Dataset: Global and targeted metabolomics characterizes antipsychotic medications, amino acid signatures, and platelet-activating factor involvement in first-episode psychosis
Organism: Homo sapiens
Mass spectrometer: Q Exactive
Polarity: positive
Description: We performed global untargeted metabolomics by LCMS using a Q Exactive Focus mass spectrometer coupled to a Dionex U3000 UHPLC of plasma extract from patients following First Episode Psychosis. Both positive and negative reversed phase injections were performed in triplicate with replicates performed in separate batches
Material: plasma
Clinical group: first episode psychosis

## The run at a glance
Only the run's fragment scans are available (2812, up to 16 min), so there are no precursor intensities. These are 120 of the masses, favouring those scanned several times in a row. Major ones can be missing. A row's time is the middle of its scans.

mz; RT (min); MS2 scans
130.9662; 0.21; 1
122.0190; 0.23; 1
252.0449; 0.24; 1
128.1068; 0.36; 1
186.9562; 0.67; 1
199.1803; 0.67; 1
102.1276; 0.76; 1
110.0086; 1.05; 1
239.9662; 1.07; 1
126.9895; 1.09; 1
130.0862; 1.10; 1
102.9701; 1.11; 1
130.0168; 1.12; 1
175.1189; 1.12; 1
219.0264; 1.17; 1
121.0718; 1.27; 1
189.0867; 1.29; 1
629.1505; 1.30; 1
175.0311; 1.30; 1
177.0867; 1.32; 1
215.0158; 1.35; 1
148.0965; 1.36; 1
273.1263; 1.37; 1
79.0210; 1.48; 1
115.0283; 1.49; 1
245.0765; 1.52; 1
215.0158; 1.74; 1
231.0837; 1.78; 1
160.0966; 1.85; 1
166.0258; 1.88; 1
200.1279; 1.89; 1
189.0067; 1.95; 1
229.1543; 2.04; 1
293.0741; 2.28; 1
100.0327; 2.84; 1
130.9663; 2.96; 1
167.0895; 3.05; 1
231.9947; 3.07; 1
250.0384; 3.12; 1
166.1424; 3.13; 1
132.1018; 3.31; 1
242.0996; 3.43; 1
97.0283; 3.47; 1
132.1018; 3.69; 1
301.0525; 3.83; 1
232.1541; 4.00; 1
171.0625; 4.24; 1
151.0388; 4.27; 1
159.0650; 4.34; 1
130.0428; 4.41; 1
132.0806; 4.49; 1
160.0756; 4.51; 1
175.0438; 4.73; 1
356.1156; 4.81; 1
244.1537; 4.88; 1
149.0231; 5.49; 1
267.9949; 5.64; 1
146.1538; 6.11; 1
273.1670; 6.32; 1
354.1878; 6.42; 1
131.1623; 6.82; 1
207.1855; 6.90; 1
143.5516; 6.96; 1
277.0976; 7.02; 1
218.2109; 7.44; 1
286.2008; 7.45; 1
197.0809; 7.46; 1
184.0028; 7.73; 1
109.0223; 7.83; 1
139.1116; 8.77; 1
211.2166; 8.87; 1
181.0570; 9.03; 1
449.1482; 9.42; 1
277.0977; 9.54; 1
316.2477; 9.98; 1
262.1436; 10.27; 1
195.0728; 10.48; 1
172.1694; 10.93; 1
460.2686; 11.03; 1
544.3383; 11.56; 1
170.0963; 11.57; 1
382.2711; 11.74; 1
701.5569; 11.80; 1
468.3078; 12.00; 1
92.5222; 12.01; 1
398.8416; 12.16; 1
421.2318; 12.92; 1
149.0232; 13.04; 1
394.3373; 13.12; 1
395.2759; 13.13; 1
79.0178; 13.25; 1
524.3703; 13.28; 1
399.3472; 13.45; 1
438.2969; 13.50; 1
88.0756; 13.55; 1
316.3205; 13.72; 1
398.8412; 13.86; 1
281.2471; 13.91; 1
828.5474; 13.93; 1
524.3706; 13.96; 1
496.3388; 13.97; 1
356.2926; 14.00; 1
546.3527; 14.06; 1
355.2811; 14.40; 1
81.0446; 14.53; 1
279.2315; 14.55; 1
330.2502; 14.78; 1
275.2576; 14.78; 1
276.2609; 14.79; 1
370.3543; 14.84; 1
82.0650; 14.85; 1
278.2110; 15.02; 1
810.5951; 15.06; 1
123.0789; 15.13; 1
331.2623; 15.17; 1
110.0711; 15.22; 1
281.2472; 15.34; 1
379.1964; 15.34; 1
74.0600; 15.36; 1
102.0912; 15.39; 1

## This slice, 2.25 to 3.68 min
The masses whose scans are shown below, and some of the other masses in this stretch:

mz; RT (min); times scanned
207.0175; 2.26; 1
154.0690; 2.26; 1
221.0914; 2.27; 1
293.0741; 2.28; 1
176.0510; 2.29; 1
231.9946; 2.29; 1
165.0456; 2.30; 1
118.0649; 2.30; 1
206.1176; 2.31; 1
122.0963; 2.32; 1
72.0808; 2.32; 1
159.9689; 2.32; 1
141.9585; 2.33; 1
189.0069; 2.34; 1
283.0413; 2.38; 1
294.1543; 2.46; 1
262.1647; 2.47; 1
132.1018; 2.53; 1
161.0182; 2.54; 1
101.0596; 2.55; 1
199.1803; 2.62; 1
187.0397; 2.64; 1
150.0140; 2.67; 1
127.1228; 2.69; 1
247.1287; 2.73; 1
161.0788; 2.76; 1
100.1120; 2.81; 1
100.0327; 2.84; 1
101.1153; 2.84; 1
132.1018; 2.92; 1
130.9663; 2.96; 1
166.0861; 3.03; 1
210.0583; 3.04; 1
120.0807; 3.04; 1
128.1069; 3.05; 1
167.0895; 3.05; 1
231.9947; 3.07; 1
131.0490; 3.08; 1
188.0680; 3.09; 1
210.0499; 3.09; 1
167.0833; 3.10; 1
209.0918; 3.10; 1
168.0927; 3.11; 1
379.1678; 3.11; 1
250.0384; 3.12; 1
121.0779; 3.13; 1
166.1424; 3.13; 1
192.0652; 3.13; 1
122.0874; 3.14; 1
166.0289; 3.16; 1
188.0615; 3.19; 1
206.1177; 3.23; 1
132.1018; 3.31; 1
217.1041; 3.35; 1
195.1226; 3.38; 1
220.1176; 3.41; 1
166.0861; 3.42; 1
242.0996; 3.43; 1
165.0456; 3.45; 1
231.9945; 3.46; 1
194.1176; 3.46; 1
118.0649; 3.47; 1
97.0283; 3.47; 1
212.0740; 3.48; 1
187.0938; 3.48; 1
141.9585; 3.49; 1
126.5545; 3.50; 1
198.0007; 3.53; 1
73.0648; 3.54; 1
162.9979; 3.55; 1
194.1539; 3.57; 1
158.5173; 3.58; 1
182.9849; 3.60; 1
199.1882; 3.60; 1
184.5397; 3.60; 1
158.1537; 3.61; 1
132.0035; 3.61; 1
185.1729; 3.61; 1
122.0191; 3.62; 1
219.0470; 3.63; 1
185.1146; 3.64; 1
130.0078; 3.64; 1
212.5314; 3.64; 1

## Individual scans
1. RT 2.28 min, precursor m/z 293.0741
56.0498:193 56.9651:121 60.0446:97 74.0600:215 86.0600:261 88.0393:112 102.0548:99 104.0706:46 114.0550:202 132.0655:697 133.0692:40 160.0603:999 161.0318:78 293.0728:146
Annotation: Best ion formula, uncertain: C11H14N2NaO6+. The call may need more than this one scan.
Peaks: 56.0498 C3H6N+; 60.0446 C2H6NO+; 74.0600 C3H8NO+; 86.0600 C4H8NO+; 88.0393 C3H6NO2+; 102.0548 C4H8NO2+; 104.0706 C4H10NO2+; 114.0550 C5H8NO2+; 132.0655 C5H10NO3+; 160.0603 C6H10NO4+; 161.0318 C6H6N2NaO2+; 293.0728 C11H14N2NaO6+ precursor

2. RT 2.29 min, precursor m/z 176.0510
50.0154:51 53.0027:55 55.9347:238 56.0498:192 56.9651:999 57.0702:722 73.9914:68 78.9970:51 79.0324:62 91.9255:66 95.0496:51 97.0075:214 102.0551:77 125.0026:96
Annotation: Low-mass fragments fit 57.0702 C4H9+, 56.0498 C3H6N+.

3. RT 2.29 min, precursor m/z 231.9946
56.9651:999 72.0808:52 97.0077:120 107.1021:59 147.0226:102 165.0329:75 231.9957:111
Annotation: Likely inorganic or metal-containing ion. A better scan would help confirm this.

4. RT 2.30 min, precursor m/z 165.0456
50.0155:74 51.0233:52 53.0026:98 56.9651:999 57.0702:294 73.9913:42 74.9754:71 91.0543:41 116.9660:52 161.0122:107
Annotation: Low-mass fragments fit 51.0233 C4H3+.

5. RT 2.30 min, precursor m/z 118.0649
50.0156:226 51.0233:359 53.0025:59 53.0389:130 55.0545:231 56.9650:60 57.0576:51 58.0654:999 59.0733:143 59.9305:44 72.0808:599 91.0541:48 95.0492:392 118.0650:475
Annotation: Ion formula C8H8N+; adduct and structure open.

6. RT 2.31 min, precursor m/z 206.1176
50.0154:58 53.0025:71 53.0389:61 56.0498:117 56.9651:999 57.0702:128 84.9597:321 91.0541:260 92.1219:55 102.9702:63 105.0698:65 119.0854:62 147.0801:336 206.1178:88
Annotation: Ion formula C12H16NO2+; adduct and structure open. A better scan would help confirm this. Some main peaks are unassigned, so the spectrum may be mixed.

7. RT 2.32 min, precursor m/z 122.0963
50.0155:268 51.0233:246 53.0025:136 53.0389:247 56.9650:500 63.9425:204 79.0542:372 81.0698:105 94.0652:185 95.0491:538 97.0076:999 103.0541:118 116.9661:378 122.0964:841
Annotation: Ion C8H12N+, likely [M+H]+ of C8H11N; structure open.

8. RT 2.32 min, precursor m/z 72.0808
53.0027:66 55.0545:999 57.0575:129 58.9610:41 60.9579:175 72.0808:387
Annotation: Ion formula C4H10N+; adduct and structure open.
Peaks: 55.0545 C4H7+ loss of NH3; 72.0808 C4H10N+ precursor

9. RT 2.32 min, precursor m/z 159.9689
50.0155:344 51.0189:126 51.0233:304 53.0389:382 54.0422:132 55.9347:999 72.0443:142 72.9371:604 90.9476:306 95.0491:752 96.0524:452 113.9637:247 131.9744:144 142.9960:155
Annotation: Likely iron adduct ion: FeC3H6NO3+.

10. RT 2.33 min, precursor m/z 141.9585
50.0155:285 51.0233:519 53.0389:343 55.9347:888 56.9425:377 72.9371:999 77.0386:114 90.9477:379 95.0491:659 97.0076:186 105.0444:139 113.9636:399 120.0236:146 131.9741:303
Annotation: Likely iron adduct ion: FeC3H4NO2+.

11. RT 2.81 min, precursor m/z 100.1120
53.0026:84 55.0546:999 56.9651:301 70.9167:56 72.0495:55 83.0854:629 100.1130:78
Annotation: Ion formula C6H14N+; adduct and structure open. Class: Organonitrogen compounds.
Peaks: 55.0546 C4H7+ loss of C2H7N; 83.0854 C6H11+ loss of NH3; 100.1130 C6H14N+ precursor

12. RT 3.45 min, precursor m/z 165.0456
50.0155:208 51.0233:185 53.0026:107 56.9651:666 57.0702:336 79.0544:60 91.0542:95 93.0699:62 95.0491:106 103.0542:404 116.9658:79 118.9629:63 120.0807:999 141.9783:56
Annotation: Low-mass fragments fit 103.0542 C8H7+, 91.0542 C7H7+, 79.0544 C6H7+, 51.0233 C4H3+.

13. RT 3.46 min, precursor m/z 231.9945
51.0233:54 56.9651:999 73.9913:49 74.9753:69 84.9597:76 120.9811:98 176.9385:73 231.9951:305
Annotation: Likely inorganic or metal-containing ion.

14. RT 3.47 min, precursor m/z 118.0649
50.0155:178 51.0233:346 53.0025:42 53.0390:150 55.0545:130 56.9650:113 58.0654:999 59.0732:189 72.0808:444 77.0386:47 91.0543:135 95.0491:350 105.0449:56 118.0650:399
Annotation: Ion formula C8H8N+; adduct and structure open.

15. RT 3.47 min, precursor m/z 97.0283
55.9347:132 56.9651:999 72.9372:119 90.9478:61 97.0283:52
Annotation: Likely inorganic or metal-containing ion.

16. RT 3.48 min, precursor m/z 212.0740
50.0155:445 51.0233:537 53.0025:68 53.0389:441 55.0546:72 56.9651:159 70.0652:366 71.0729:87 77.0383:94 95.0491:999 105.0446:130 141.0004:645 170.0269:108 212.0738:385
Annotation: Best ion formula, uncertain: C10H14NO2S+.
Possible structures for C10H13NO2S [M+H]+ (probability): 44% 1-(benzenesulfonyl)pyrrolidine, O=S(=O)(c1ccccc1)N1CCCC1; 56% something else
Peaks: 50.0155 C4H2+•; 51.0233 C4H3+; 53.0025 C3HO+; 53.0389 C4H5+; 55.0546 C4H7+; 70.0652 C4H8N+; 77.0383 C6H5+; 95.0491 C6H7O+; 141.0004 C6H5O2S+ loss of C4H9N; 170.0269 C7H8NO2S+ loss of C3H6; 212.0738 C10H14NO2S+ precursor

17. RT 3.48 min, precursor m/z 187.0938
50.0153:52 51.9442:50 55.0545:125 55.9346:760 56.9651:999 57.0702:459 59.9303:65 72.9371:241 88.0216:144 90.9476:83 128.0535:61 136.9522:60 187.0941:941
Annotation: Low-mass fragments fit 57.0702 C4H9+.

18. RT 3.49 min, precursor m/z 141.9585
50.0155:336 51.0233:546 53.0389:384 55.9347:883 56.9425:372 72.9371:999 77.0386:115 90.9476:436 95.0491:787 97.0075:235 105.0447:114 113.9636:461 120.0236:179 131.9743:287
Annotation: Likely iron adduct ion: FeC3H4NO2+.

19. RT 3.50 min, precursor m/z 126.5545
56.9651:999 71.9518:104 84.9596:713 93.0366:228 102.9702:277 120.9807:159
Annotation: Likely inorganic or metal-containing ion.

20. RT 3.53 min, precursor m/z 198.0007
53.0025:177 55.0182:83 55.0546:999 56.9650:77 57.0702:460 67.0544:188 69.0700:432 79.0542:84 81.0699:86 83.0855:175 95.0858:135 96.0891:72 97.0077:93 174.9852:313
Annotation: No confident match or formula.

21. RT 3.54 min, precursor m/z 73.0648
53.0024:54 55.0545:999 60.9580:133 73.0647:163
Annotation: Ion C4H9O+, likely [M+H]+ of C4H8O; structure open.
Possible structures for C4H8O [M+H]+ (probability): 34% Tetrahydrofuran, C1CCOC1; 8% Butanone, CCC(C)=O; 6% 2-methylpropanal, CC(C)C=O; 3% Cyclobutanol, OC1CCC1; 49% something else
Peaks: 55.0545 C4H7+ loss of H2O; 73.0647 C4H9O+ precursor

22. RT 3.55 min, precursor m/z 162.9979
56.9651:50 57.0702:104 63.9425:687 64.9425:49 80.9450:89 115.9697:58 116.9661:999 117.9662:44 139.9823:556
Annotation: Likely inorganic or metal-containing ion.

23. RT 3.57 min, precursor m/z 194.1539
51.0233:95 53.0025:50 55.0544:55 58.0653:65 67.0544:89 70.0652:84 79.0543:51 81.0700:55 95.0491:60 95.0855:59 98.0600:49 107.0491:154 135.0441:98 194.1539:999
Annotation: Best ion formula, uncertain: C12H20NO+.
Peaks: 51.0233 C4H3+; 53.0025 C3HO+; 55.0544 C4H7+; 58.0653 C3H8N+; 67.0544 C5H7+; 70.0652 C4H8N+; 79.0543 C6H7+; 81.0700 C6H9+; 95.0491 C6H7O+ loss of C6H13N; 95.0855 C7H11+ loss of C5H9NO; 98.0600 C5H8NO+ loss of C7H12; 107.0491 C7H7O+ loss of C5H13N; 194.1539 C12H20NO+ precursor

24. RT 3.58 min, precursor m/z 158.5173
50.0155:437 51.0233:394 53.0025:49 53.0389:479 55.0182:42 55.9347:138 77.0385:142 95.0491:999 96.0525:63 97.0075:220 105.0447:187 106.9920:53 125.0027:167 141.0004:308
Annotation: No confident match or formula.

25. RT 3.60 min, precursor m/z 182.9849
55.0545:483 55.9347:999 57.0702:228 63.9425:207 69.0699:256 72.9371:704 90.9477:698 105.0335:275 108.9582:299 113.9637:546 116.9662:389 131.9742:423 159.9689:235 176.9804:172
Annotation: Likely inorganic or metal-containing ion.

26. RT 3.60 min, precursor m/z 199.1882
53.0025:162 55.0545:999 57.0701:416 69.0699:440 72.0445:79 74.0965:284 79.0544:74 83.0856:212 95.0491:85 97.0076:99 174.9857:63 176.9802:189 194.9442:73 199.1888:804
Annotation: Low-mass fragments fit 74.0965 C4H12N+.

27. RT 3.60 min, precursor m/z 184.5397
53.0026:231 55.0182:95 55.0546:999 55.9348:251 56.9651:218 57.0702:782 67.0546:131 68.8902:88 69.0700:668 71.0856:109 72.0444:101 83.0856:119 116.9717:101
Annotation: Not annotated.

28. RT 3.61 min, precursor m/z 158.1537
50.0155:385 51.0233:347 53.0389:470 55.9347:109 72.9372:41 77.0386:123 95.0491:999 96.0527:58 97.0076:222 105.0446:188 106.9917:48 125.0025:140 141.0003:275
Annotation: Best ion formula, uncertain: C9H20NO+. The call may need more than this one scan. Some main peaks are unassigned, so the spectrum may be mixed.

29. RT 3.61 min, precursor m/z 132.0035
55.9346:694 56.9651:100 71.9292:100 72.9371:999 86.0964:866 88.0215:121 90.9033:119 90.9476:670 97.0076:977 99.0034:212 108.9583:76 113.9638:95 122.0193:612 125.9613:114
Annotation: No annotation.

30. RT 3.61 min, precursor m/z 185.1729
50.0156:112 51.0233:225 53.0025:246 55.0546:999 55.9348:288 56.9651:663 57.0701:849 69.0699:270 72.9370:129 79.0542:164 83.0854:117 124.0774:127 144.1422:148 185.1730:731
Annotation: Best ion formula, uncertain: C11H22NO+. What was isolated is the M+1 isotope of that ion.

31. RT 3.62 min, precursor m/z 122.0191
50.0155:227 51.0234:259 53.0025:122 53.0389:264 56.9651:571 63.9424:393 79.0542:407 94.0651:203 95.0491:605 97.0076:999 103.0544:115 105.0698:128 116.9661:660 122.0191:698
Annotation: Low-mass fragments fit 51.0234 C4H3+.

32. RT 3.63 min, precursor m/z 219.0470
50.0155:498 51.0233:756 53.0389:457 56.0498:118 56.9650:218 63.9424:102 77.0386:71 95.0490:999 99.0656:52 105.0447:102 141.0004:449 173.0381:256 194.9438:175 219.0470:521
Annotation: Ion formula C12H11O2S+; adduct and structure open. Class: Benzene and substituted derivatives.
Peaks: 50.0155 C4H2+•; 51.0233 C4H3+; 53.0389 C4H5+; 77.0386 C6H5+; 95.0490 C6H7O+; 141.0004 C6H5O2S+ loss of C6H6; 219.0470 C12H11O2S+ precursor

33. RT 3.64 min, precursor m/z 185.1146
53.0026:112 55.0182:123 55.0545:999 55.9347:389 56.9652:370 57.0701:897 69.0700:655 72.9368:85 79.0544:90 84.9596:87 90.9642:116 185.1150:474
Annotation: Low-mass fragments fit 57.0701 C4H9+. Ranked ion formulas (unconfirmed): C8H18NaO3+, score 0.12.

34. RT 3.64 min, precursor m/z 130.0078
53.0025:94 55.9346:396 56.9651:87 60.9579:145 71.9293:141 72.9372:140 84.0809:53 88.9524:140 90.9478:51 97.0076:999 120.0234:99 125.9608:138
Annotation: Likely inorganic or metal-containing ion.

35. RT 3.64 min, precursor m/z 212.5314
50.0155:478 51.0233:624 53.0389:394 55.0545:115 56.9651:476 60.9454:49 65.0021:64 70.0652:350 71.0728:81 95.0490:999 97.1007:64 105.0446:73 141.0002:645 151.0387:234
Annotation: Not annotated.

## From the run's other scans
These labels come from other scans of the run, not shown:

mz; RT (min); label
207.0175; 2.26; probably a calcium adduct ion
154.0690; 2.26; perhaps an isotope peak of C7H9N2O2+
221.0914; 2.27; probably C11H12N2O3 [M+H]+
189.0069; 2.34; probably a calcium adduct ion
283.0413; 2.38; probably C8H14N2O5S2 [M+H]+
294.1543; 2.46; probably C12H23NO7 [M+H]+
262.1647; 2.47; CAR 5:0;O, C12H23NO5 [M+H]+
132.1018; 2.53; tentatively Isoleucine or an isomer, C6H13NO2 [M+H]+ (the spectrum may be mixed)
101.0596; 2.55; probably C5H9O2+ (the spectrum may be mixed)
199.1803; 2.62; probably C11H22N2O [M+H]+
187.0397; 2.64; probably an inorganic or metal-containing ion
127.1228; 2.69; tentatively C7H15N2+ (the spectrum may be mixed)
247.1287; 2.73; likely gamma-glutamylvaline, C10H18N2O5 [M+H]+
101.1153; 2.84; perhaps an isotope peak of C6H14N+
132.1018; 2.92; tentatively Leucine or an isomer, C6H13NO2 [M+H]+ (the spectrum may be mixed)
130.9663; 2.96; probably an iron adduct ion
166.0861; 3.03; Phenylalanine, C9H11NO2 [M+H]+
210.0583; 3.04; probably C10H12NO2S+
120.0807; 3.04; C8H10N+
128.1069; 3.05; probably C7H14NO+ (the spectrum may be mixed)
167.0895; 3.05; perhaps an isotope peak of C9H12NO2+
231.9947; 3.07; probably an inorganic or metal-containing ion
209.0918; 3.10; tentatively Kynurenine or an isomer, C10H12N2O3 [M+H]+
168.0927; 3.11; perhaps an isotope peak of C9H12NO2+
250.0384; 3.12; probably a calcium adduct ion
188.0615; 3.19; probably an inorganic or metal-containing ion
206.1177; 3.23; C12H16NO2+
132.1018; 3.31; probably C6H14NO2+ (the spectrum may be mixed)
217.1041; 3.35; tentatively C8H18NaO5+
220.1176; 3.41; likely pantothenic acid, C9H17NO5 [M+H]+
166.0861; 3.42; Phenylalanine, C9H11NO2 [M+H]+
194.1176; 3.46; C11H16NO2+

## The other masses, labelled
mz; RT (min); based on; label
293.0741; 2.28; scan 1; tentatively C11H14N2NaO6+
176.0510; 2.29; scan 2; no label
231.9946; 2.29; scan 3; probably an inorganic or metal-containing ion
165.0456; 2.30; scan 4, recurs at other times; no label (perhaps background, or a peak's tail)
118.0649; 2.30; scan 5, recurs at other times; probably C8H8N+ (perhaps background, or a peak's tail)
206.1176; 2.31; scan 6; probably C12H16NO2+ (the spectrum may be mixed)
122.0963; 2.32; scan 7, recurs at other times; probably C8H11N [M+H]+ (perhaps background, or a peak's tail)
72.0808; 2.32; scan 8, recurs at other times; C4H10N+ (perhaps background, or a peak's tail)
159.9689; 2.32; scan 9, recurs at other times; probably an iron adduct ion (perhaps background, or a peak's tail)
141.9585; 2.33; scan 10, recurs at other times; probably an iron adduct ion (perhaps background, or a peak's tail)
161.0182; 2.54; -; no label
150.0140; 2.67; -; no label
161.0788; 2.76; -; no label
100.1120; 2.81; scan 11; C6H14N+
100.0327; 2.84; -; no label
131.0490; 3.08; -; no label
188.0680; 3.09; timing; probably [M+Na]+ of the molecule that gives 166.0861 (Phenylalanine)
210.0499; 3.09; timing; probably [M+2Na-H]+ of the molecule that gives 166.0861 (Phenylalanine)
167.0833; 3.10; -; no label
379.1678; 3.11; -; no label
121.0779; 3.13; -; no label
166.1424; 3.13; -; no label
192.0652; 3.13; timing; probably [M+H-NH3]+ of the molecule that gives 209.0918 (tentatively Kynurenine or an isomer)
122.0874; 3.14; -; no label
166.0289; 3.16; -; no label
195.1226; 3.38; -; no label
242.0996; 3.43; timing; probably [M+Na]+ of the molecule that gives 220.1176 (likely pantothenic acid)
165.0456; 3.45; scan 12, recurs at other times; no label (perhaps background, or a peak's tail)
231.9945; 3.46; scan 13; probably an inorganic or metal-containing ion
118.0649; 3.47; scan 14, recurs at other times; probably C8H8N+ (perhaps background, or a peak's tail)
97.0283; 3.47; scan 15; probably an inorganic or metal-containing ion
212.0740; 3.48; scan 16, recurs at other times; tentatively C10H14NO2S+ (perhaps background, or a peak's tail)
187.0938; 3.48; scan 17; no label
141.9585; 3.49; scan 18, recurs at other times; probably an iron adduct ion (perhaps background, or a peak's tail)
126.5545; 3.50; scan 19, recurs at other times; probably an inorganic or metal-containing ion (perhaps background, or a peak's tail)
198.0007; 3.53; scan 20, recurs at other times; no label (perhaps background, or a peak's tail)
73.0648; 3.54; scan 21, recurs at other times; probably C4H8O [M+H]+ (perhaps background, or a peak's tail)
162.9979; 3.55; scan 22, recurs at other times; probably an inorganic or metal-containing ion (perhaps background, or a peak's tail)
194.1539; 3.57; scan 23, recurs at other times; tentatively C12H20NO+ (perhaps background, or a peak's tail)
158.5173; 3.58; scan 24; no label
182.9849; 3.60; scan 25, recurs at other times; probably an inorganic or metal-containing ion (perhaps background, or a peak's tail)
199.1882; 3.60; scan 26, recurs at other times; no label (perhaps background, or a peak's tail)
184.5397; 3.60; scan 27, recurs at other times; no label (perhaps background, or a peak's tail)
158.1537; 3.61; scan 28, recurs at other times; tentatively C9H20NO+ (the spectrum may be mixed) (perhaps background, or a peak's tail)
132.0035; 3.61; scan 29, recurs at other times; no label (perhaps background, or a peak's tail)
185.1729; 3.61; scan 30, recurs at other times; perhaps an isotope peak of C11H22NO+ (perhaps background, or a peak's tail)
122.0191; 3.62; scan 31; no label
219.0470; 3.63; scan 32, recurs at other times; C12H11O2S+ (perhaps background, or a peak's tail)
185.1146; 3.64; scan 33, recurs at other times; no label (perhaps background, or a peak's tail)
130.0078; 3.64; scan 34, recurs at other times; probably an inorganic or metal-containing ion (perhaps background, or a peak's tail)
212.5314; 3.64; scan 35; no label

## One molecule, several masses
- At 3.03 min, 3 masses probably come from one molecule, Phenylalanine (C9H11NO2): 166.0861 [M+H]+, 188.0680 [M+Na]+ and 210.0499 [M+2Na-H]+.
- At 3.10 min, 2 masses probably come from one molecule, tentatively Kynurenine or an isomer (C10H12N2O3): 209.0918 [M+H]+ and 192.0652 [M+H-NH3]+.
- At 3.41 min, 2 masses probably come from one molecule, likely pantothenic acid (C9H17NO5): 220.1176 [M+H]+ and 242.0996 [M+Na]+.